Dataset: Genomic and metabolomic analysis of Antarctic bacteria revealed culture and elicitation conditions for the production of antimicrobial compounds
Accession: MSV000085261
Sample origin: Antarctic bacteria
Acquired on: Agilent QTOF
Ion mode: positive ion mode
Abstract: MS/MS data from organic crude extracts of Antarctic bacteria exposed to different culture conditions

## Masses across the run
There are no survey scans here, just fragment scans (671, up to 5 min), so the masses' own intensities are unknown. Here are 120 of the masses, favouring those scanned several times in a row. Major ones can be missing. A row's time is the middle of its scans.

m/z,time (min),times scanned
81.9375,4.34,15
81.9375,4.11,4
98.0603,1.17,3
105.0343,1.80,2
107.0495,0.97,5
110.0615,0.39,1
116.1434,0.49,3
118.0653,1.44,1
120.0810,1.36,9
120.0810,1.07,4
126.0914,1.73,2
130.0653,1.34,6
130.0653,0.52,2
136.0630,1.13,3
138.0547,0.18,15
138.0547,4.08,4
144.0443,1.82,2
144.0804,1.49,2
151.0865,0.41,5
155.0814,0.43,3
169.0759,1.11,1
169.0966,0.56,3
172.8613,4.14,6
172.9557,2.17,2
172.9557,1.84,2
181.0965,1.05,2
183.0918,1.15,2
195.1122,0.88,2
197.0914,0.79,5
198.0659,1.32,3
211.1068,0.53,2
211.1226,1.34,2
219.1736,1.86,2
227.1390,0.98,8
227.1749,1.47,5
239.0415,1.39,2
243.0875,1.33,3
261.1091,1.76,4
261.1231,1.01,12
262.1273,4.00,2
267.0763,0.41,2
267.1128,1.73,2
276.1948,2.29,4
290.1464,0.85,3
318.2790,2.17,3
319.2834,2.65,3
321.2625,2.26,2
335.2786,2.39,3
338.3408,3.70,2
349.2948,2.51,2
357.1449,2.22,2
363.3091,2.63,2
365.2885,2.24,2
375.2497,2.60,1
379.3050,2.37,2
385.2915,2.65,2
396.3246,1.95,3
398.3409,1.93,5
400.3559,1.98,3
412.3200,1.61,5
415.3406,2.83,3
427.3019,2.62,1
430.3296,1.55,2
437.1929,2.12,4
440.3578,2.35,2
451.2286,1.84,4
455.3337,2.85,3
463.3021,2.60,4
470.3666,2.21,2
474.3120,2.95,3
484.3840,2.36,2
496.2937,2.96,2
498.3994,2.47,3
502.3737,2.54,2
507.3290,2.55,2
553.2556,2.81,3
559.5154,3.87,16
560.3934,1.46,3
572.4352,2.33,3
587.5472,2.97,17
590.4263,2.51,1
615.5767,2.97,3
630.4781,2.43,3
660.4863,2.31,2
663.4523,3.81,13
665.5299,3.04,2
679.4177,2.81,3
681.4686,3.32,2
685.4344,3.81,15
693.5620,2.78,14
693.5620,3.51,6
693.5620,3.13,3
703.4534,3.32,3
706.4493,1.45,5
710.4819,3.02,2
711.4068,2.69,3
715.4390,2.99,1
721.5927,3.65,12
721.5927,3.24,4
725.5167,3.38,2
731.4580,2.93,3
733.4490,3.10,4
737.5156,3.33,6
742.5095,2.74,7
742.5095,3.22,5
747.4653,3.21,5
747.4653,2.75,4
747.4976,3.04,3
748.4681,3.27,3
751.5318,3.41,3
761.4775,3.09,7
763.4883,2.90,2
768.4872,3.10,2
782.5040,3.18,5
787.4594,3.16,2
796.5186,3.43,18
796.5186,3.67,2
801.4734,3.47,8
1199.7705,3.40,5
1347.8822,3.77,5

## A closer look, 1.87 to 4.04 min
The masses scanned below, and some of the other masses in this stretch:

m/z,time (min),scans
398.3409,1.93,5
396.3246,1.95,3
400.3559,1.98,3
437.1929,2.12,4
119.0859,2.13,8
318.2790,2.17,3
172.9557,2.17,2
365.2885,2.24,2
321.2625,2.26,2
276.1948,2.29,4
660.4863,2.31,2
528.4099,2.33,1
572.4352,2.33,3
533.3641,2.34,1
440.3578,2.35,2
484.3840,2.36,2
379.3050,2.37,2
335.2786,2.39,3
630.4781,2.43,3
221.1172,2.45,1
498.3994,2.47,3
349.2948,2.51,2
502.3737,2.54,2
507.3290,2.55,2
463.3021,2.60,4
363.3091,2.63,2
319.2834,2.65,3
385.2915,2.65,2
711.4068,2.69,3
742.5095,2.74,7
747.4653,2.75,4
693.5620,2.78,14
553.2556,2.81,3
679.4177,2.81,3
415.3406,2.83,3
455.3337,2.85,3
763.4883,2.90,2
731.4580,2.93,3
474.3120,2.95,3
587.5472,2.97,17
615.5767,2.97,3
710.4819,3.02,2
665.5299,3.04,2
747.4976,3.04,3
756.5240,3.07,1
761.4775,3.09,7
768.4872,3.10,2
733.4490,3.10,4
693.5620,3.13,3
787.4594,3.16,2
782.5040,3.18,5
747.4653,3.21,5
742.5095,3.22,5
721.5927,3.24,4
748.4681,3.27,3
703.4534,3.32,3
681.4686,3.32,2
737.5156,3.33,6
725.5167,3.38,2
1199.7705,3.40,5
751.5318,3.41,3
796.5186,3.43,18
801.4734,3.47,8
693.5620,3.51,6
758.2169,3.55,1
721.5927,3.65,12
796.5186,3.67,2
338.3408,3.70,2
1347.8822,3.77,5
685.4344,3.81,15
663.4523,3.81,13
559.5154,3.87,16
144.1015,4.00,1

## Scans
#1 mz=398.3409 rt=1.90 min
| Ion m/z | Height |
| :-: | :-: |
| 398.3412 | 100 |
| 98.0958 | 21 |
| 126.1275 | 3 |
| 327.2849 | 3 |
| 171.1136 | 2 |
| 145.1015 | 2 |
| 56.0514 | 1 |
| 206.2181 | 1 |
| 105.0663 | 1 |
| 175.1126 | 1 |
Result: [M+H]+ of C27H43NO; a weak lead is Solanidine, CC1CCC2C(C)C3C(CC4C5CC=C6CC(O)CCC6(C)C5CCC43C)N2C1 or something close to it. Class: Steroids and steroid derivatives.
Peak formulas, by exact mass: 98.0958 C6H12N+; 126.1275 C8H16N+; 145.1015 C11H13+; 175.1126 C12H15O+; 398.3412 C27H44NO+ precursor
Candidates for C27H43NO [M+H]+, with the chance of each: Solanidine, CC1CCC2C(C)C3C(CC4C5CC=C6CC(O)CCC6(C)C5CCC43C)N2C1 (39%); CC1CCC2C(C)C3C(CC4C5CCC6=CC(O)CCC6(C)C5CCC43C)N2C1 (15%); Veralinine, CC1CCC(C(C)C2(C)CCC3C2=CCC2C3CC=C3CC(O)CCC32C)NC1 (4%); none of these (42%)

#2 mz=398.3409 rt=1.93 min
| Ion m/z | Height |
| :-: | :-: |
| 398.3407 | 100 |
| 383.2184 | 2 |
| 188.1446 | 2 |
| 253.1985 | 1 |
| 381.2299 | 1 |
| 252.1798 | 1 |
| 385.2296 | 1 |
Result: Composition C27H44NO+; not identified further. This scan alone may not settle the call.

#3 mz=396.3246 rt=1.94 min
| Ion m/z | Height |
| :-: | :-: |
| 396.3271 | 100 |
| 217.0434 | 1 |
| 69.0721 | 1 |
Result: Composition C27H42NO+; not identified further. This scan alone may not settle the call.

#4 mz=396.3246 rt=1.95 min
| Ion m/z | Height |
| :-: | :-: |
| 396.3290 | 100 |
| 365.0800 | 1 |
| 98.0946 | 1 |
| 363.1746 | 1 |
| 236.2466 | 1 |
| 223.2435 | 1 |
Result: Composition C27H42NO+; not identified further. This scan alone may not settle the call.

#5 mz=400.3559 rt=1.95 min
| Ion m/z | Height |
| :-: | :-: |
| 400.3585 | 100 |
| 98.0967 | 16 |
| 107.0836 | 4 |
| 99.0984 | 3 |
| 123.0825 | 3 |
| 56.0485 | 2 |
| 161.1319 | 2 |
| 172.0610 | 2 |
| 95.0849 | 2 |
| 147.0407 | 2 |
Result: Ion formula probably C27H46NO+. Class: Steroids and steroid derivatives.
Peak formulas, by exact mass: 56.0485 C3H6N+; 95.0849 C7H11+; 98.0967 C6H12N+; 107.0836 C8H11+; 161.1319 C12H17+; 400.3585 C27H46NO+ precursor
Candidates for C27H45NO [M+H]+, with the chance of each: CC1=CCC2C(CCC3(C)C2CC2C3C(C)C3CCC(C)CN32)C1(C)CCCO (7%); CC(CN1CCCCC1)C1CCC2C3CC=C4CC(O)CCC4(C)C3CCC12C (6%); none of these (87%)

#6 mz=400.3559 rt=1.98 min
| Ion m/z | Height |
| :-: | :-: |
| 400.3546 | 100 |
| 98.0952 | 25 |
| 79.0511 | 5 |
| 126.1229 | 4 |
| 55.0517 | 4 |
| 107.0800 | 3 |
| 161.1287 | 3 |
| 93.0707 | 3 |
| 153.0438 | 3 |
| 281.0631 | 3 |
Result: C27H46NO+; most likely C27H45NO as [M+H]+. No structure assigned. Class: Steroids and steroid derivatives.
Peak formulas, by exact mass: 93.0707 C7H9+; 98.0952 C6H12N+; 400.3546 C27H46NO+ precursor

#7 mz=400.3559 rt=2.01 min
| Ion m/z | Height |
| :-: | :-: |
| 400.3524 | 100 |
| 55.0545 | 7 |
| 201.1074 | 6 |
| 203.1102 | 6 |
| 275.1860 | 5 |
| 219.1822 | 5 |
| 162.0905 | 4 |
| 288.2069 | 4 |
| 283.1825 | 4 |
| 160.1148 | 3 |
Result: Ion formula probably C27H46NO+. This scan alone may not settle the call.

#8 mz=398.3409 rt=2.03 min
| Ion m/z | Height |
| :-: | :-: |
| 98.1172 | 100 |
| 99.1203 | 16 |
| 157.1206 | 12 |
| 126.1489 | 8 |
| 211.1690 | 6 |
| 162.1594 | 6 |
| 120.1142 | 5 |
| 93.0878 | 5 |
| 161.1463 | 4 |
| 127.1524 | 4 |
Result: Composition C27H44NO+; not identified further. This scan alone may not settle the call.

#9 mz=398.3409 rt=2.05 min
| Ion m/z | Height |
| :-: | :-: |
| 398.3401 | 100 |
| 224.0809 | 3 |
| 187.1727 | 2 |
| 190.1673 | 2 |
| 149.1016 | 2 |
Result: Composition C27H44NO+; not identified further. This scan alone may not settle the call.

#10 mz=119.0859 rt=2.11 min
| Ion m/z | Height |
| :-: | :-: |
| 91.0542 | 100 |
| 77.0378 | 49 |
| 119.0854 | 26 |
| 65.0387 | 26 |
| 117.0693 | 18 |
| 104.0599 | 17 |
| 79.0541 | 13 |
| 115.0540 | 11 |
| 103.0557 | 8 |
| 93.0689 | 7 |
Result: Composition C9H11+; not identified further. Class: Benzene and substituted derivatives.
Peak formulas, by exact mass: 65.0387 C5H5+ loss of C4H6; 77.0378 C6H5+ loss of C3H6; 79.0541 C6H7+ loss of C3H4; 91.0542 C7H7+ loss of C2H4; 93.0689 C7H9+ loss of C2H2; 119.0854 C9H11+ precursor

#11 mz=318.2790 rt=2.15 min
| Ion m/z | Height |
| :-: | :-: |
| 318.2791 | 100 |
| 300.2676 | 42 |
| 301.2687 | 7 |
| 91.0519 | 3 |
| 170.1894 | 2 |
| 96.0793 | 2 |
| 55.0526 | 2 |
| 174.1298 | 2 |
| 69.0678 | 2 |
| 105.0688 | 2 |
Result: Ion formula probably C21H36NO+. This scan alone may not settle the call.
Peak formulas, by exact mass: 55.0526 C4H7+; 96.0793 C6H10N+; 170.1894 C11H24N+; 300.2676 C21H34N+ loss of H2O; 318.2791 C21H36NO+ precursor

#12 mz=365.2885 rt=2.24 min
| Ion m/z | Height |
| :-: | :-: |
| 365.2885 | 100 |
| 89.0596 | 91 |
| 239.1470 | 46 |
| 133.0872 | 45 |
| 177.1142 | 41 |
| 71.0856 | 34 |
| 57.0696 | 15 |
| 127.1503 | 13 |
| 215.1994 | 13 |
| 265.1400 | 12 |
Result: C19H41O6+; most likely C19H40O6 as [M+H]+. No structure assigned. Class: Organooxygen compounds. This scan alone may not settle the call.
Peak formulas, by exact mass: 57.0696 C4H9+; 71.0856 C5H11+; 89.0596 C4H9O2+; 215.1994 C13H27O2+; 239.1470 C10H23O6+; 365.2885 C19H41O6+ precursor
Candidates for C19H40O6 [M+H]+, with the chance of each: 3,6,9,12,15-Pentaoxatetracosan-1-ol, CCCCCCCCCOCCOCCOCCOCCOCCO (44%); CC(C)CCCCCCOCCOCCOCCOCCOCCO (5%); CCCCCC(C)CCOCCOCCOCCOCCOCCO (4%); CCCCCCC(C)COCCOCCOCCOCCOCCO (4%); none of these (43%)

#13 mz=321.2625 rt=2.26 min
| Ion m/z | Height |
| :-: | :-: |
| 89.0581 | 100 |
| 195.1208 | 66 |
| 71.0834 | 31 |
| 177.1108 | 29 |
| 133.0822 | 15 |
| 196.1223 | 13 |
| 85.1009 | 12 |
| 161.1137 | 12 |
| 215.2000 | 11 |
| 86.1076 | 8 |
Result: C17H37O5+; most likely C17H36O5 as [M+H]+. No structure assigned.
Peak formulas, by exact mass: 85.1009 C6H13+; 195.1208 C8H19O5+; 215.2000 C13H27O2+
Candidates for C17H36O5 [M+H]+, with the chance of each: 2-[2-[2-(2-nonoxyethoxy)ethoxy]ethoxy]ethanol, CCCCCCCCCOCCOCCOCCOCCO (49%); 2-[2-[2-[2-(7-methyloctoxy)ethoxy]ethoxy]ethoxy]ethanol, CC(C)CCCCCCOCCOCCOCCOCCO (4%); 2-[2-[2-[2-(2-methyloctoxy)ethoxy]ethoxy]ethoxy]ethanol, CCCCCCC(C)COCCOCCOCCOCCO (4%); 2-[2-[2-[2-(3-methyloctoxy)ethoxy]ethoxy]ethoxy]ethanol, CCCCCC(C)CCOCCOCCOCCOCCO (4%); 2-[2-[2-[2-(6-methyloctoxy)ethoxy]ethoxy]ethoxy]ethanol, CCC(C)CCCCCOCCOCCOCCOCCO (3%); none of these (36%)

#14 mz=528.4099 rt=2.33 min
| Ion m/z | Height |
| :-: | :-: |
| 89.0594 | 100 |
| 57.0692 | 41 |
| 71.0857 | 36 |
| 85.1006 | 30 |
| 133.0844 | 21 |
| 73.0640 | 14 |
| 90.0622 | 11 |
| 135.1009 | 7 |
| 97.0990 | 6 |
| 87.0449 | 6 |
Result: [M+NH4]+ of C26H54O9; a weak lead is CCCCCCCCCCOCCOCCOCCOCCOCCOCCOCCOCCO or something close to it. Class: Organooxygen compounds.
Peak formulas, by exact mass: 57.0692 C4H9+; 71.0857 C5H11+; 73.0640 C4H9O+; 85.1006 C6H13+; 87.0449 C4H7O2+; 89.0594 C4H9O2+; 133.0844 C6H13O3+; 135.1009 C6H15O3+

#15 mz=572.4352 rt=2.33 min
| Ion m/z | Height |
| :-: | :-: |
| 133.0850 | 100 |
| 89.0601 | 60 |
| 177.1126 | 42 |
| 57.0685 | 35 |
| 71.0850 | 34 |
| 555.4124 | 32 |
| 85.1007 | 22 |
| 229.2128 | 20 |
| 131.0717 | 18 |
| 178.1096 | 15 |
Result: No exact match. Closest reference: Polidocanol, CCCCCCCCCCCCOCCOCCOCCOCCOCCOCCOCCOCCOCCO ([M+NH4]+ 600.4681), shifted by -28.0313 (-C2H4). (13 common, 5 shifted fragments) Likely C28H58O10, observed as [M+NH4]+. The scaffold is a hypothesis.
Peak formulas, by exact mass: 57.0685 C4H9+; 71.0850 C5H11+; 85.1007 C6H13+; 89.0601 C4H9O2+; 133.0850 C6H13O3+; 177.1126 C8H17O4+; 555.4124 C28H59O10+ loss of NH3

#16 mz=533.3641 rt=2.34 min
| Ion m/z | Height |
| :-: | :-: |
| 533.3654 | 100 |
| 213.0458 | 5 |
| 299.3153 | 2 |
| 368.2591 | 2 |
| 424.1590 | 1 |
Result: Elutes with scan 14, and together they fit one molecule, C26H54O9, as [M+NH4]+ there and [M+Na]+ here. So this ion is probably C26H54NaO9+.

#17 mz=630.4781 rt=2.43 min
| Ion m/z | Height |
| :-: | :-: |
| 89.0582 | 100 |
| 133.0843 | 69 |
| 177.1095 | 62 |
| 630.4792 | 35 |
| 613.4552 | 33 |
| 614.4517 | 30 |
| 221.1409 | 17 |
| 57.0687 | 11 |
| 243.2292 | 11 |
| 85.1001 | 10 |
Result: C31H68NO11+; most likely C31H64O11 as [M+NH4]+. No structure assigned. Class: Organooxygen compounds.
Peak formulas, by exact mass: 57.0687 C4H9+; 85.1001 C6H13+; 89.0582 C4H9O2+; 133.0843 C6H13O3+; 243.2292 C15H31O2+; 613.4552 C31H65O11+ loss of NH3; 630.4792 C31H68NO11+ precursor
Candidates for C31H64O11 [M+NH4]+, with the chance of each: CCCCCCCCCCCOCCOCCOCCOCCOCCOCCOCCOCCOCCOCCO (48%); none of these (52%)

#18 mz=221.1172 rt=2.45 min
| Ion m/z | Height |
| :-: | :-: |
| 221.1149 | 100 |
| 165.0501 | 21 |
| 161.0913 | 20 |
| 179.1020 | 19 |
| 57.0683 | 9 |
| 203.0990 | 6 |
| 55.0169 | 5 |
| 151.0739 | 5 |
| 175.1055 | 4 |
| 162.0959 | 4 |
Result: Composition C13H17O3+; not identified further. This scan alone may not settle the call.

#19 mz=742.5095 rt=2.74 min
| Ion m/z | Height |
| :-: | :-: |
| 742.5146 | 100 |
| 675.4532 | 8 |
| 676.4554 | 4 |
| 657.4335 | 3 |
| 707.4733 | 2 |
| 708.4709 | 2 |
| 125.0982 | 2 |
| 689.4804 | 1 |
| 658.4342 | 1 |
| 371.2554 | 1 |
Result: Composition C40H72NO11+; not identified further.
Peak formulas, by exact mass: 371.2554 C24H35O3+; 657.4335 C39H61O8+; 689.4804 C37H69O11+ loss of C3H3N; 707.4733 C40H67O10+ loss of H2O + NH3; 708.4709 C39H66NO10+; 742.5146 C40H72NO11+ precursor

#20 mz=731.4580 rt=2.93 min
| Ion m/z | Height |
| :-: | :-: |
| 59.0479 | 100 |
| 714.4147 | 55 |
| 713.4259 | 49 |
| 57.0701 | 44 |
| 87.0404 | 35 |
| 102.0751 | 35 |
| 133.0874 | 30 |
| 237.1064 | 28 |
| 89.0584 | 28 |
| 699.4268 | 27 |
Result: Fragments with one fitting formula: 89.0584 C4H9O2+, 59.0479 C3H7O+, 57.0701 C4H9+. Commonly read as 89.0584 (polyethylene glycol unit), though other structures fit.

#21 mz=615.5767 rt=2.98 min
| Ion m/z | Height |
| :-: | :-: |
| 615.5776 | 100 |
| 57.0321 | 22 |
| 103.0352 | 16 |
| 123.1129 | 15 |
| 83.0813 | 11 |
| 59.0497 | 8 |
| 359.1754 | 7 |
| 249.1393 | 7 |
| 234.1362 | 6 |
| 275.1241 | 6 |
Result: Fragments with one fitting formula: 59.0497 C3H7O+, 57.0321 C3H5O+.

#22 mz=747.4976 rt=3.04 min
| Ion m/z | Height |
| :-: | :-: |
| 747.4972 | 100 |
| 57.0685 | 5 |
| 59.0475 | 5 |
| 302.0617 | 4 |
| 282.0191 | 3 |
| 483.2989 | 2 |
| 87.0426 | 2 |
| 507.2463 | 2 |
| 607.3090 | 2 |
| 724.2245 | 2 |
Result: Fragments with one fitting formula: 87.0426 C4H7O2+, 59.0475 C3H7O+, 57.0685 C4H9+.

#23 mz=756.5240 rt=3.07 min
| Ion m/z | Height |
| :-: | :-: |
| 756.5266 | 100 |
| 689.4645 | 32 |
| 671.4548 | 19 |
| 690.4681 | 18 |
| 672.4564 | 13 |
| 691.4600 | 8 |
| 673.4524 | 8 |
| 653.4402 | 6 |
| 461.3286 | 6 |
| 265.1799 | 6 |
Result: Composition C41H74NO11+; not identified further.
Peak formulas, by exact mass: 265.1799 C16H25O3+; 461.3286 C28H45O5+; 653.4402 C40H61O7+; 671.4548 C40H63O8+; 673.4524 C36H65O11+ loss of C5H9N; 689.4645 C40H65O9+; 756.5266 C41H74NO11+ precursor

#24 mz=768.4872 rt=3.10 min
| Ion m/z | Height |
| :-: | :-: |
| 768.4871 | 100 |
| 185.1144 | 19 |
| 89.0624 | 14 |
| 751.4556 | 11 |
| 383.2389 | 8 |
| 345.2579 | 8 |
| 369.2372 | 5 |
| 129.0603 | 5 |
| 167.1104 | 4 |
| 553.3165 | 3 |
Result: Ion formula probably C41H70NO12+.

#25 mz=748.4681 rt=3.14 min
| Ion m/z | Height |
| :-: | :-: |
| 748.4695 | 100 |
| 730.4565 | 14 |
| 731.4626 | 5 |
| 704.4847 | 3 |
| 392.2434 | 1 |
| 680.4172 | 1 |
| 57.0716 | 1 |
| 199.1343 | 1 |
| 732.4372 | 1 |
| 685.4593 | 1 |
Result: Precursor loses H2O to 730.4565. Candidate ion formulas, none certain: C40H66N3O10+, score 0.09.

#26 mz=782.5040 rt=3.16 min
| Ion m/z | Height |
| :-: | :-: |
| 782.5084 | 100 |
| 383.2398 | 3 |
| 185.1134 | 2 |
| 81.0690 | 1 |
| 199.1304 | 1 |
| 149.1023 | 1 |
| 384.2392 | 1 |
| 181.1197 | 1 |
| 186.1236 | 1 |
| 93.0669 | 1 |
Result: Composition C42H72NO12+; not identified further. Class: Macrolides and analogues.
Peak formulas, by exact mass: 81.0690 C6H9+; 199.1304 C11H19O3+; 383.2398 C21H35O6+; 384.2392 C20H34NO6+; 782.5084 C42H72NO12+ precursor

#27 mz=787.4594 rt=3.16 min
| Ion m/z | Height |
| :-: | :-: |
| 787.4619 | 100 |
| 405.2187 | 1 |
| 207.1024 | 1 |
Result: Likely Dinactin, CCC1CC2CCC(O2)C(C)C(=O)OC(CC)CC2CCC(O2)C(C)C(=O)OC(C)CC2CCC(O2)C(C)C(=O)OC(C)CC2CCC(O2)C(C)C(=O)O1 or a close isomer (C42H68O12, [M+Na]+). Class: Macrolides and analogues. Another ion of the same compound would help confirm this.
Peak formulas, by exact mass: 207.1024 C12H15O3+; 787.4619 C42H68NaO12+ precursor

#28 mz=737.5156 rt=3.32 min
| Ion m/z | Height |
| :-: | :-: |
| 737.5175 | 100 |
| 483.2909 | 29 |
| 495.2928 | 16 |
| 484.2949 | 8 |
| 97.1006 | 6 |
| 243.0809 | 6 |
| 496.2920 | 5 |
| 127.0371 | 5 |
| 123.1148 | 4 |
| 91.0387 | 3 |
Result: Fragments with one fitting formula: 97.1006 C7H13+, 91.0387 C3H7O3+. Candidate ion formulas, none certain: C40H74NaO10+, score 0.18.

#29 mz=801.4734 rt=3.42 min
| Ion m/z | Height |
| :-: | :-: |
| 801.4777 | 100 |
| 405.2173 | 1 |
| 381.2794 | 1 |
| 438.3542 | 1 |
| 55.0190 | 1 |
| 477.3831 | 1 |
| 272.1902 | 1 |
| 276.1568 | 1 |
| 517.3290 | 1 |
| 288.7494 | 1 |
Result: Likely Trinactin, CCC1CC2CCC(O2)C(C)C(=O)OC(CC)CC2CCC(O2)C(C)C(=O)OC(CC)CC2CCC(O2)C(C)C(=O)OC(C)CC2CCC(O2)C(C)C(=O)O1 or a close isomer (C43H70O12, [M+Na]+). This scan alone may not settle the call.
Peak formulas, by exact mass: 55.0190 C3H3O+; 381.2794 C26H37O2+; 801.4777 C43H70NaO12+ precursor

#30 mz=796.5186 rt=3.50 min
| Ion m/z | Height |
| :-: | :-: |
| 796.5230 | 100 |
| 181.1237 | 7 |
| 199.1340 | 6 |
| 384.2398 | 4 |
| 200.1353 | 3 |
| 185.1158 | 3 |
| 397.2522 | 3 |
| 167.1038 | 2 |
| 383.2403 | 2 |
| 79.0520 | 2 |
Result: Appears at about the same time as scan 29, and together they fit one molecule, C43H70O12, as [M+Na]+ there and [M+NH4]+ here. So this ion is probably C43H74NO12+.
Peak formulas, by exact mass: 185.1158 C10H17O3+; 199.1340 C11H19O3+; 383.2403 C21H35O6+; 384.2398 C20H34NO6+; 397.2522 C29H33O+; 796.5230 C43H74NO12+ precursor

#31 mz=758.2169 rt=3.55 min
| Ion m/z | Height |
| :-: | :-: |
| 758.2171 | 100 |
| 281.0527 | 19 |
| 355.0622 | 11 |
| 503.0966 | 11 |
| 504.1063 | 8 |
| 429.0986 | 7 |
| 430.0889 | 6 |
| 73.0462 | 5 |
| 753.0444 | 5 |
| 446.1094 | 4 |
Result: Reads as siloxane background ion. This scan alone may not settle the call.

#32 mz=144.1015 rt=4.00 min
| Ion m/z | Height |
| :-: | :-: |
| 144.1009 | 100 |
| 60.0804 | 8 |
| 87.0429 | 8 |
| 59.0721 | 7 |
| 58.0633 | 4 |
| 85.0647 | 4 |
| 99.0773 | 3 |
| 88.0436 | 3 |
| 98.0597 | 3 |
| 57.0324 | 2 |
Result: Composition C7H14NO2+; not identified further.
Peak formulas, by exact mass: 57.0324 C3H5O+ loss of C4H9NO; 58.0633 C3H8N+ loss of C4H6O2; 60.0804 C3H10N+ loss of C4H4O2; 85.0647 C5H9O+ loss of C2H5NO; 87.0429 C4H7O2+ loss of C3H7N; 98.0597 C5H8NO+ loss of C2H6O; 144.1009 C7H14NO2+ precursor
Candidates for C7H14NO2 [M]+, with the chance of each: trimethyl-(2-oxooxolan-3-yl)azanium, C[N+](C)(C)C1CCOC1=O (21%); CC(=O)C(=O)C[N+](C)(C)C (in silico) (12%); 4-(trimethylammonio)but-2-enoate, C[N+](C)(C)CC=CC(=O)O (10%); none of these (57%)

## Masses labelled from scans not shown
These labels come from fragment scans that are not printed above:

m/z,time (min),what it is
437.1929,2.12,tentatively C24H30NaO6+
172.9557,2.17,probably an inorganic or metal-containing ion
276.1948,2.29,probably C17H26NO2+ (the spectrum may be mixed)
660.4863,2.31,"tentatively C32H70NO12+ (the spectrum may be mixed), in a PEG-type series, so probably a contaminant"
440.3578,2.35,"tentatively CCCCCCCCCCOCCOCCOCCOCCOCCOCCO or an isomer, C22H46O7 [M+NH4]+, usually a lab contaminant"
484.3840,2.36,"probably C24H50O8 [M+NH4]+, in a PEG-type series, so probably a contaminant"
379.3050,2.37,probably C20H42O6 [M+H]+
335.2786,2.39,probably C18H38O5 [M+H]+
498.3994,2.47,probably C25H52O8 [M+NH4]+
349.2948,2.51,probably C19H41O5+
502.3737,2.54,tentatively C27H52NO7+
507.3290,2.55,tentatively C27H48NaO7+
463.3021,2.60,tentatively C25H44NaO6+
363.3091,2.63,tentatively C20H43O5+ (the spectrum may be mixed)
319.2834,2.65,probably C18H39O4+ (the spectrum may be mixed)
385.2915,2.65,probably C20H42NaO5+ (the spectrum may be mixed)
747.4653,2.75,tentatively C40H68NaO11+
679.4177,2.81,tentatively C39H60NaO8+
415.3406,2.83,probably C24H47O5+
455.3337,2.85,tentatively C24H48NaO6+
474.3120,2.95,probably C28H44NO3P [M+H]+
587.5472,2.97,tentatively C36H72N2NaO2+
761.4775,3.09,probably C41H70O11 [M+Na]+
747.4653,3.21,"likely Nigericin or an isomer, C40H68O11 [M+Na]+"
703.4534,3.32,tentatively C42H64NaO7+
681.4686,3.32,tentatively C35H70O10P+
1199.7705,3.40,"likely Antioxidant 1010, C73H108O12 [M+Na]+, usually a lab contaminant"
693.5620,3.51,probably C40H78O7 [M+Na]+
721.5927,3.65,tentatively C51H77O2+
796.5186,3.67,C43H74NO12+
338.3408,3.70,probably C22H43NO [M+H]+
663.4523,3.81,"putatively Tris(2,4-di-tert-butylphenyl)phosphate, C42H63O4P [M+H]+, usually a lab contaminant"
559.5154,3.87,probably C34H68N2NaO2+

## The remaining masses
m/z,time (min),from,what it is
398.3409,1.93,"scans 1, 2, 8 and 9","tentatively Solanidine or an isomer, C27H43NO [M+H]+"
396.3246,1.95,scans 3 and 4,probably C27H42NO+
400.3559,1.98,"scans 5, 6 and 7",probably C27H45NO [M+H]+
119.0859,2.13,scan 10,C9H11+
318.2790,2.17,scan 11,tentatively C21H36NO+
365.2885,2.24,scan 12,probably C19H40O6 [M+H]+
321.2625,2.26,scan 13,probably C17H36O5 [M+H]+
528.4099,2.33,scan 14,"tentatively CCCCCCCCCCOCCOCCOCCOCCOCCOCCOCCOCCO or an isomer, C26H54O9 [M+NH4]+, usually a lab contaminant"
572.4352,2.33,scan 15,"probably C28H58O10 [M+NH4]+, in a PEG-type series, so probably a contaminant"
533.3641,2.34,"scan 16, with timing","probably [M+Na]+ of the molecule that gives 528.4099 (tentatively CCCCCCCCCCOCCOCCOCCOCCOCCOCCOCCOCCO or an isomer), usually a lab contaminant"
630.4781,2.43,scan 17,probably C31H64O11 [M+NH4]+
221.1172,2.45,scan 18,probably C13H17O3+
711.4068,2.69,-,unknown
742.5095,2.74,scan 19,C40H72NO11+
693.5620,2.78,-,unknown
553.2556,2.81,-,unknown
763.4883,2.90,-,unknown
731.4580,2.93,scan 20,unknown
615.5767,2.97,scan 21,unknown
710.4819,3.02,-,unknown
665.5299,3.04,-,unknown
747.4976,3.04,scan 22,unknown
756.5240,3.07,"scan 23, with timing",probably [M+NH4]+ of the molecule that gives 761.4775 (C41H70O11)
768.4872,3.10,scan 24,tentatively C41H70NO12+
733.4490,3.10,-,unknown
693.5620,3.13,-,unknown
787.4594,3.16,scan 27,"likely Dinactin or an isomer, C42H68O12 [M+Na]+, usually a lab contaminant"
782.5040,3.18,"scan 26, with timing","probably [M+NH4]+ of the molecule that gives 787.4594 (likely Dinactin or an isomer), usually a lab contaminant"
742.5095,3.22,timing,probably [M+NH4]+ of the molecule that gives 747.4653 (likely Nigericin or an isomer)
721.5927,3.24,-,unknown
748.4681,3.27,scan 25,unknown
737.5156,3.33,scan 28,unknown
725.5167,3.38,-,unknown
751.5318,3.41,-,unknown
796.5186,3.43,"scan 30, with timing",probably [M+NH4]+ of the molecule that gives 801.4734 (likely Trinactin or an isomer)
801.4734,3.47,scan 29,"likely Trinactin or an isomer, C43H70O12 [M+Na]+"
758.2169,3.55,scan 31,probably a siloxane background ion
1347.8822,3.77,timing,"probably [2M+Na]+ of the molecule that gives 663.4523 (putatively Tris(2,4-di-tert-butylphenyl)phosphate), usually a lab contaminant"
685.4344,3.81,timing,"probably [M+Na]+ of the molecule that gives 663.4523 (putatively Tris(2,4-di-tert-butylphenyl)phosphate), usually a lab contaminant"
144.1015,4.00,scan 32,C7H14NO2+

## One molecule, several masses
- At 2.33 min, 2 masses probably come from one molecule, tentatively CCCCCCCCCCOCCOCCOCCOCCOCCOCCOCCOCCO or an isomer (C26H54O9), usually a lab contaminant: 528.4099 [M+NH4]+ and 533.3641 [M+Na]+.
- At 3.09 min, 2 masses probably come from one molecule, C41H70O11: 761.4775 [M+Na]+ and 756.5240 [M+NH4]+.
- At 3.16 min, 2 masses probably come from one molecule, likely Dinactin or an isomer (C42H68O12), usually a lab contaminant: 787.4594 [M+Na]+ and 782.5040 [M+NH4]+.
- At 3.21 min, 2 masses probably come from one molecule, likely Nigericin or an isomer (C40H68O11): 747.4653 [M+Na]+ and 742.5095 [M+NH4]+.
- At 3.47 min, 2 masses probably come from one molecule, likely Trinactin or an isomer (C43H70O12): 801.4734 [M+Na]+ and 796.5186 [M+NH4]+.
- At 3.81 min, 3 masses probably come from one molecule, putatively Tris(2,4-di-tert-butylphenyl)phosphate (C42H63O4P), usually a lab contaminant: 663.4523 [M+H]+, 685.4344 [M+Na]+ and 1347.8822 [2M+Na]+.